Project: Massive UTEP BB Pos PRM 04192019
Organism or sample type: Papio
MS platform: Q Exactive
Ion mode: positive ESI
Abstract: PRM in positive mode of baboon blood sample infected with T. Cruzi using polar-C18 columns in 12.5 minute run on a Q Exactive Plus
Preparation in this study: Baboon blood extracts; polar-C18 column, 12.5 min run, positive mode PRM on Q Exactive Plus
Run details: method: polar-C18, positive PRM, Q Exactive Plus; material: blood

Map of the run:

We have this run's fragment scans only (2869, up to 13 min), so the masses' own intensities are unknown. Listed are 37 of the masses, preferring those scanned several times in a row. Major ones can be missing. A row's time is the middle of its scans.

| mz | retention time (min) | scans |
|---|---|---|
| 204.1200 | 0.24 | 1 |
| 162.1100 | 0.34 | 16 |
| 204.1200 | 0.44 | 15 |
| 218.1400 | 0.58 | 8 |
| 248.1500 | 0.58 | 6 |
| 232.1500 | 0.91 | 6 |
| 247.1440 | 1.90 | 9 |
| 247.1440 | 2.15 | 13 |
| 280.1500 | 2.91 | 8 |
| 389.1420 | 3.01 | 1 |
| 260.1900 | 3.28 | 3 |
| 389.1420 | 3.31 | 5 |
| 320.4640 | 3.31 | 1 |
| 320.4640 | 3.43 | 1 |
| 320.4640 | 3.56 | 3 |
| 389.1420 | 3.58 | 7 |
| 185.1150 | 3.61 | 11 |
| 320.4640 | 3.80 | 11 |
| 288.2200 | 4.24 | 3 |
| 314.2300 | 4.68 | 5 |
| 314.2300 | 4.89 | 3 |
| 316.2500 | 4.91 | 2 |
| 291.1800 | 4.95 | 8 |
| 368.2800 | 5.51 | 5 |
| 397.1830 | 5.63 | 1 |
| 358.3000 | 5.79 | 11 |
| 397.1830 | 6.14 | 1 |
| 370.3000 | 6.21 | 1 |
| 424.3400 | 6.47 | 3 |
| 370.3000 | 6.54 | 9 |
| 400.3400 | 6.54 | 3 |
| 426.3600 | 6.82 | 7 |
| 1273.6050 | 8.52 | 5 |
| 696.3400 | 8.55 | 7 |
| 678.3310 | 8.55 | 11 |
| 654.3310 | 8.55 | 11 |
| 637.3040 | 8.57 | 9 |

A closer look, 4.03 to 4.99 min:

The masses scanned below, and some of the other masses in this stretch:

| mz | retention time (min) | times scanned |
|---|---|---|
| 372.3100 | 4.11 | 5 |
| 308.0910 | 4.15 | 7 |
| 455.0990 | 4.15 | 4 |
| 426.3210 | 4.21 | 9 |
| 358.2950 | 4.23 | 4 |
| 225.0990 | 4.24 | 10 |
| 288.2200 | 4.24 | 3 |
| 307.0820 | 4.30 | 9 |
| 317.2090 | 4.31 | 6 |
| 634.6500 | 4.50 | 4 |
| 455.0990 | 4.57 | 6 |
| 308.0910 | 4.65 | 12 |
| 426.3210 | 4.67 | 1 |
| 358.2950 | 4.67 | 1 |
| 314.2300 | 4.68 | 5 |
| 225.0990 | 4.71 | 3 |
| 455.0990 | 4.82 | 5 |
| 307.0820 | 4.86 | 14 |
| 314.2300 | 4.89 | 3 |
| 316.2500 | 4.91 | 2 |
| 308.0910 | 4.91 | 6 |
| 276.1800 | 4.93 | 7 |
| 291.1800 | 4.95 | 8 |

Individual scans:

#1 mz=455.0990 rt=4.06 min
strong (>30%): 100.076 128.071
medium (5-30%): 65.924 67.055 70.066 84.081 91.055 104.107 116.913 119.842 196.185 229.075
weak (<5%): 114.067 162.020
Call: By mass alone: 104.107 C5H14NO+, 91.055 C7H7+, 84.081 C5H10N+, 70.066 C4H8N+, 67.055 C5H7+.

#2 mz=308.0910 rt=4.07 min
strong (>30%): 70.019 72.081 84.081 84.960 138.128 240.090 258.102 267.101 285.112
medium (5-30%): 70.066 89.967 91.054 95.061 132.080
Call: By mass alone: 138.128 C9H16N+, 95.061 C5H7N2+, 91.054 C7H7+, 84.081 C5H10N+, 72.081 C4H10N+, 70.066 C4H8N+.

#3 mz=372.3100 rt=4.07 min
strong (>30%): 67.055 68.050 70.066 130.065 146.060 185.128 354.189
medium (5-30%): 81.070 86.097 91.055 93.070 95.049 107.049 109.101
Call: Tentative composition C21H42NO4+. This scan alone may not settle the call.
Assigned peaks:
- 130.065 C9H8N+
- 109.101 C8H13+
- 107.049 C7H7O+
- 95.049 C6H7O+
- 93.070 C7H9+
- 91.055 C7H7+
- 86.097 C5H12N+
- 81.070 C6H9+
- 70.066 C4H8N+
- 68.050 C4H6N+
- 67.055 C5H7+

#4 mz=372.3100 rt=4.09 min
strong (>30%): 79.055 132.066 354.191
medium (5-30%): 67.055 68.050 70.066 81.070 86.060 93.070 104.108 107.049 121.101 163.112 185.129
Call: Ion formula C21H42NO4+; adduct and structure open. This scan alone may not settle the call.
Assigned peaks:
- 163.112 C11H15O+
- 132.066 C5H10NO3+
- 121.101 C9H13+
- 107.049 C7H7O+
- 104.108 C5H14NO+
- 93.070 C7H9+
- 86.060 C4H8NO+
- 81.070 C6H9+
- 79.055 C6H7+
- 70.066 C4H8N+
- 68.050 C4H6N+
- 67.055 C5H7+

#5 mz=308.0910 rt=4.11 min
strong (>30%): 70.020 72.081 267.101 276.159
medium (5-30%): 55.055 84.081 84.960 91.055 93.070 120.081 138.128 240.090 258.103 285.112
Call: By mass alone: 120.081 C8H10N+, 93.070 C7H9+, 91.055 C7H7+, 84.081 C5H10N+, 72.081 C4H10N+, 55.055 C4H7+.

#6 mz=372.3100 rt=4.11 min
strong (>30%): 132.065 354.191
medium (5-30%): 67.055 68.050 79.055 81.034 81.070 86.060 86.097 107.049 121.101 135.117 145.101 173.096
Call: Tentative composition C21H42NO4+. This scan alone may not settle the call.
Assigned peaks:
- 173.096 C12H13O+
- 145.101 C11H13+
- 135.117 C10H15+
- 132.065 C5H10NO3+
- 121.101 C9H13+
- 107.049 C7H7O+
- 86.097 C5H12N+
- 86.060 C4H8NO+
- 81.070 C6H9+
- 81.034 C5H5O+
- 79.055 C6H7+
- 68.050 C4H6N+
- 67.055 C5H7+

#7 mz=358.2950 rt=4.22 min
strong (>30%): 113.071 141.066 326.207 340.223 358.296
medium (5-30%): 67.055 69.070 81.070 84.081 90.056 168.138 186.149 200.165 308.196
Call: Tentative composition C20H40NO4+. This scan alone may not settle the call.

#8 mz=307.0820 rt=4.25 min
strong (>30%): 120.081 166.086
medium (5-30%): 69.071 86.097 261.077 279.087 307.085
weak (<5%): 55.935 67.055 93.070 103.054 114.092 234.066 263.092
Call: By mass alone: 120.081 C8H10N+, 86.097 C5H12N+, 69.071 C5H9+.

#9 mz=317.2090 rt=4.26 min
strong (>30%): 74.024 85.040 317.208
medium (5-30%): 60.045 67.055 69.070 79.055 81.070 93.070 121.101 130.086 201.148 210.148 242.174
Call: Ranked ion formulas (unconfirmed): C15H29N2O5+ 0.56. The first would be C15H28N2O5 as [M+H]+. Under C15H29N2O5+: fragment formulas: 242.174 C13H24NO3+, 210.148 C12H20NO2+, 201.148 C11H21O3+, 130.086 C6H12NO2+, 121.101 C9H13+, 93.070 C7H9+, 85.040 C3H5N2O+, 81.070 C6H9+, 79.055 C6H7+, 74.024 C2H4NO2+, 69.070 C5H9+, 67.055 C5H7+, 60.045 C2H6NO+.

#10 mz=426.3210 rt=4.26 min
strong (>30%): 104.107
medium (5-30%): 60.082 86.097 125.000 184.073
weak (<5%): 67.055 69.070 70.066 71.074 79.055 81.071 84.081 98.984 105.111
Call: By mass alone: 104.107 C5H14NO+, 86.097 C5H12N+, 60.082 C3H10N+.

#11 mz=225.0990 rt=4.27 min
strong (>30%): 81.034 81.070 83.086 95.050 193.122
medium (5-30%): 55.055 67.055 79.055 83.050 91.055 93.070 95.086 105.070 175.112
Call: By mass alone: 105.070 C8H9+, 95.086 C7H11+, 93.070 C7H9+, 91.055 C7H7+, 83.086 C6H11+, 81.070 C6H9+, 79.055 C6H7+, 67.055 C5H7+, 55.055 C4H7+.

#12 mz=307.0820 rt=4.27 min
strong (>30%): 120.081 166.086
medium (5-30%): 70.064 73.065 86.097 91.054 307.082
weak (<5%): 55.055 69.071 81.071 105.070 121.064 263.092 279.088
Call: By mass alone: 120.081 C8H10N+, 91.054 C7H7+, 86.097 C5H12N+.

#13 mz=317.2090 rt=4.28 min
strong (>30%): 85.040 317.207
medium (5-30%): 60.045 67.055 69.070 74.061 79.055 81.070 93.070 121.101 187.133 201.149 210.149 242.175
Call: By mass alone: 121.101 C9H13+, 93.070 C7H9+, 85.040 C3H5N2O+, 81.070 C6H9+, 79.055 C6H7+, 74.061 C3H8NO+, 69.070 C5H9+, 67.055 C5H7+, 60.045 C2H6NO+.

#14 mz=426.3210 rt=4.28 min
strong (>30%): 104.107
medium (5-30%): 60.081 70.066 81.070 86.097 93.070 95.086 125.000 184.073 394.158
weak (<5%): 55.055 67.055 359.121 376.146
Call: Ranked ion formulas (unconfirmed): C24H44NO5+ 0.53. Under C24H44NO5+: assigned ions: 95.086 C7H11+, 93.070 C7H9+, 81.070 C6H9+, 67.055 C5H7+, 55.055 C4H7+.

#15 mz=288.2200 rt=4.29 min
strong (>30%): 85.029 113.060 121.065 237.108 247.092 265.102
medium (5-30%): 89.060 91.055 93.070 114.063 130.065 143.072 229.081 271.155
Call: By mass alone: 85.029 C4H5O2+.

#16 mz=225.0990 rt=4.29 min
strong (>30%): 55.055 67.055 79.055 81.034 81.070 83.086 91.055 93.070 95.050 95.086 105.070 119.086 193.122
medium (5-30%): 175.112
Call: By mass alone: 119.086 C9H11+, 105.070 C8H9+, 95.086 C7H11+, 93.070 C7H9+, 91.055 C7H7+, 83.086 C6H11+, 81.070 C6H9+, 79.055 C6H7+, 67.055 C5H7+, 55.055 C4H7+.

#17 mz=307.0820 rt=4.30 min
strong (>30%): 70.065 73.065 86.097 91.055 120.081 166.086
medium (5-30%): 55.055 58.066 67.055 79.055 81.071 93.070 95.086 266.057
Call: Ion formula C16H11N4O3+; adduct and structure open. This scan alone may not settle the call.

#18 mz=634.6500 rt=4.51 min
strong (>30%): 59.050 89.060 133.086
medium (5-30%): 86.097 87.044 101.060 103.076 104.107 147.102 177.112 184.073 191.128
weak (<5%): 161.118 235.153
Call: By mass alone: 104.107 C5H14NO+, 89.060 C4H9O2+, 87.044 C4H7O2+, 86.097 C5H12N+, 59.050 C3H7O+.

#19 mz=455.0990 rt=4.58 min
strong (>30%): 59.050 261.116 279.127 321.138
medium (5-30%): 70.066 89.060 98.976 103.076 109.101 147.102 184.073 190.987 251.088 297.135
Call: By mass alone: 109.101 C8H13+, 89.060 C4H9O2+, 70.066 C4H8N+, 59.050 C3H7O+.

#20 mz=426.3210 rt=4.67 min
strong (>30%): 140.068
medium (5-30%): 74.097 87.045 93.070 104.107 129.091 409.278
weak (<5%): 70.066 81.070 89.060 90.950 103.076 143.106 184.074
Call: Tentative composition C24H44NO5+. This scan alone may not settle the call. Much of the strong signal is not assigned to this ion.

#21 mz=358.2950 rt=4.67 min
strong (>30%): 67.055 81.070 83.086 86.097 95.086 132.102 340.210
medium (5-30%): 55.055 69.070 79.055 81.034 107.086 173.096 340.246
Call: Tentative composition C20H40NO4+. This scan alone may not settle the call.
Assigned peaks:
- 173.096 C12H13O+
- 132.102 C6H14NO2+
- 107.086 C8H11+
- 95.086 C7H11+
- 86.097 C5H12N+
- 83.086 C6H11+
- 81.070 C6H9+
- 81.034 C5H5O+
- 79.055 C6H7+
- 69.070 C5H9+
- 67.055 C5H7+
- 55.055 C4H7+

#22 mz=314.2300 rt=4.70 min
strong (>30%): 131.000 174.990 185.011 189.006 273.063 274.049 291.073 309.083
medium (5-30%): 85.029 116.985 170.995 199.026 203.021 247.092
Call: Tentative composition C17H32NO4+. This scan alone may not settle the call. Much of the strong signal is not assigned to this ion.

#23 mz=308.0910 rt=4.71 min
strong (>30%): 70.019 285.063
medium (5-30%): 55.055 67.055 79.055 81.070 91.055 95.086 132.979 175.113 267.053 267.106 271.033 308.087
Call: By mass alone: 95.086 C7H11+, 91.055 C7H7+, 81.070 C6H9+, 79.055 C6H7+, 67.055 C5H7+, 55.055 C4H7+.

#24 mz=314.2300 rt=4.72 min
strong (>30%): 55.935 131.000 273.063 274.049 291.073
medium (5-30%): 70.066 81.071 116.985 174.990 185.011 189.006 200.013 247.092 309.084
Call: Tentative composition C17H32NO4+. This scan alone may not settle the call. Much of the strong signal is not assigned to this ion.

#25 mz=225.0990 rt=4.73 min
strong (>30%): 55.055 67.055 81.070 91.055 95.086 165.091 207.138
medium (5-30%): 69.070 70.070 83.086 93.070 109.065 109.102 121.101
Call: By mass alone: 121.101 C9H13+, 109.102 C8H13+, 95.086 C7H11+, 93.070 C7H9+, 91.055 C7H7+, 83.086 C6H11+, 81.070 C6H9+, 69.070 C5H9+, 67.055 C5H7+, 55.055 C4H7+.

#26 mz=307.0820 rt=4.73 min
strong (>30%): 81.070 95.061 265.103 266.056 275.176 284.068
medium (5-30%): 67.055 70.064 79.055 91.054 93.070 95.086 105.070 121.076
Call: Tentative composition C16H11N4O3+. The call may need more than this one scan.

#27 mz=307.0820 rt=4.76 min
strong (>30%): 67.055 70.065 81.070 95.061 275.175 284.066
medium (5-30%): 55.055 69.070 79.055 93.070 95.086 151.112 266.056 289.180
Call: By mass alone: 95.086 C7H11+, 95.061 C5H7N2+, 93.070 C7H9+, 81.070 C6H9+, 79.055 C6H7+, 70.065 C4H8N+, 69.070 C5H9+, 67.055 C5H7+, 55.055 C4H7+.

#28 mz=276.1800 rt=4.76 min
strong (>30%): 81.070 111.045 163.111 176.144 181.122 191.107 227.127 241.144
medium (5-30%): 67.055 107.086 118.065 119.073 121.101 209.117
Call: Tentative composition C13H26NO5+. This scan alone may not settle the call.
Assigned peaks:
- 241.144 C13H21O4+
- 227.127 C12H19O4+
- 209.117 C12H17O3+
- 191.107 C12H15O2+
- 181.122 C11H17O2+
- 176.144 C12H18N+
- 163.111 C11H15O+
- 121.101 C9H13+
- 118.065 C8H8N+
- 111.045 C6H7O2+
- 107.086 C8H11+
- 81.070 C6H9+
- 67.055 C5H7+

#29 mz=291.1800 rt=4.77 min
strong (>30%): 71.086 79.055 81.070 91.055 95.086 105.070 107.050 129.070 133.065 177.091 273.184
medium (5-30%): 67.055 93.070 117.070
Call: Ion C14H27O6+, likely [M+H]+ of C14H26O6; structure open. This scan alone may not settle the call.
Structure candidates for C14H26O6 [M+H]+, most likely first:
- 6-[2-(2-butoxyethoxy)ethoxy]-6-oxohexanoic acid, CCCCOCCOCCOC(=O)CCCCC(=O)O: 0.42
- none of these: 0.58
Assigned peaks:
- 177.091 C11H13O2+
- 133.065 C9H9O+
- 129.070 C10H9+
- 117.070 C9H9+
- 107.050 C7H7O+
- 105.070 C8H9+
- 95.086 C7H11+
- 93.070 C7H9+
- 91.055 C7H7+
- 81.070 C6H9+
- 79.055 C6H7+
- 71.086 C5H11+
- 67.055 C5H7+

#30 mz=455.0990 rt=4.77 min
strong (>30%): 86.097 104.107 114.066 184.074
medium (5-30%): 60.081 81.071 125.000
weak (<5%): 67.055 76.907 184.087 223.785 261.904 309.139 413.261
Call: By mass alone: 104.107 C5H14NO+, 86.097 C5H12N+, 81.071 C6H9+, 60.081 C3H10N+.

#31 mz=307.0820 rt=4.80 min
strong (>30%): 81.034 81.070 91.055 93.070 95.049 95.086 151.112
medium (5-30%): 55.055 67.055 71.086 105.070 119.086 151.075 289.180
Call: By mass alone: 119.086 C9H11+, 105.070 C8H9+, 95.086 C7H11+, 93.070 C7H9+, 91.055 C7H7+, 81.070 C6H9+, 71.086 C5H11+, 67.055 C5H7+, 55.055 C4H7+.

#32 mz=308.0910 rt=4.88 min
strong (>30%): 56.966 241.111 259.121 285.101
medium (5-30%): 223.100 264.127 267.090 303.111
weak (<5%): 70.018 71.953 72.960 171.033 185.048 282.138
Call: Reads as metal adduct ion.

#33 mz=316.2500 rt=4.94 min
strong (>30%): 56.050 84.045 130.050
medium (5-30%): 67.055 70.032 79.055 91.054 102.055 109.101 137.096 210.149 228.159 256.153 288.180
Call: Tentative composition C17H34NO4+. This scan alone may not settle the call.
Assigned peaks:
- 228.159 C12H22NO3+
- 137.096 C9H13O+
- 130.050 C5H8NO3+
- 109.101 C8H13+
- 102.055 C4H8NO2+
- 91.054 C7H7+
- 84.045 C4H6NO+
- 79.055 C6H7+
- 67.055 C5H7+
- 56.050 C3H6N+

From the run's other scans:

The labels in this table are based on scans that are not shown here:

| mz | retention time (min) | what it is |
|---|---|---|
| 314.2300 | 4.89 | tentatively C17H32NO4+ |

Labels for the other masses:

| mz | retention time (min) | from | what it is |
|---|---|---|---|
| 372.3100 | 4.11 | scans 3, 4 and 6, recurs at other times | tentatively C21H42NO4+ (perhaps background, or a peak's tail) |
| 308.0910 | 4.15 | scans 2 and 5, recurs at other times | unknown (perhaps background, or a peak's tail) |
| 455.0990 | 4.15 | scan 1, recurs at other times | unknown (perhaps background, or a peak's tail) |
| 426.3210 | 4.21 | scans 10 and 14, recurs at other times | unknown (perhaps background, or a peak's tail) |
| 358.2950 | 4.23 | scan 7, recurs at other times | tentatively C20H40NO4+ (perhaps background, or a peak's tail) |
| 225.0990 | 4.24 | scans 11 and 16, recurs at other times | unknown (perhaps background, or a peak's tail) |
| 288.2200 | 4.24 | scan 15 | unknown |
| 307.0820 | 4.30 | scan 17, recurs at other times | probably C16H11N4O3+ (perhaps background, or a peak's tail) |
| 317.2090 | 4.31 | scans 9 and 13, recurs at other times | unknown (perhaps background, or a peak's tail) |
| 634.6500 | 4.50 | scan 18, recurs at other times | unknown (perhaps background, or a peak's tail) |
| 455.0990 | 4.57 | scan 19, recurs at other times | unknown (perhaps background, or a peak's tail) |
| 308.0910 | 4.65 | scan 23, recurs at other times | unknown (perhaps background, or a peak's tail) |
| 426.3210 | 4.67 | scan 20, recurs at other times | tentatively C24H44NO5+ (the spectrum may be mixed) (perhaps background, or a peak's tail) |
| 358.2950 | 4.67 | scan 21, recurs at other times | tentatively C20H40NO4+ (perhaps background, or a peak's tail) |
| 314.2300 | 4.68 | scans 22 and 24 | tentatively C17H32NO4+ (the spectrum may be mixed) |
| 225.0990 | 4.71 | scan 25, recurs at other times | unknown (perhaps background, or a peak's tail) |
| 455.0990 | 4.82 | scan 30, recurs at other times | unknown (perhaps background, or a peak's tail) |
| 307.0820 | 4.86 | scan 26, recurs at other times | tentatively C16H11N4O3+ (perhaps background, or a peak's tail) |
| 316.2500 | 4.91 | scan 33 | tentatively C17H34NO4+ |
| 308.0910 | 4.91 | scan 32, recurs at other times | probably a metal adduct ion (perhaps background, or a peak's tail) |
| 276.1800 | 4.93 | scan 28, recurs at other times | tentatively C13H26NO5+ (perhaps background, or a peak's tail) |
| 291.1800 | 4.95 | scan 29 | probably C14H26O6 [M+H]+ |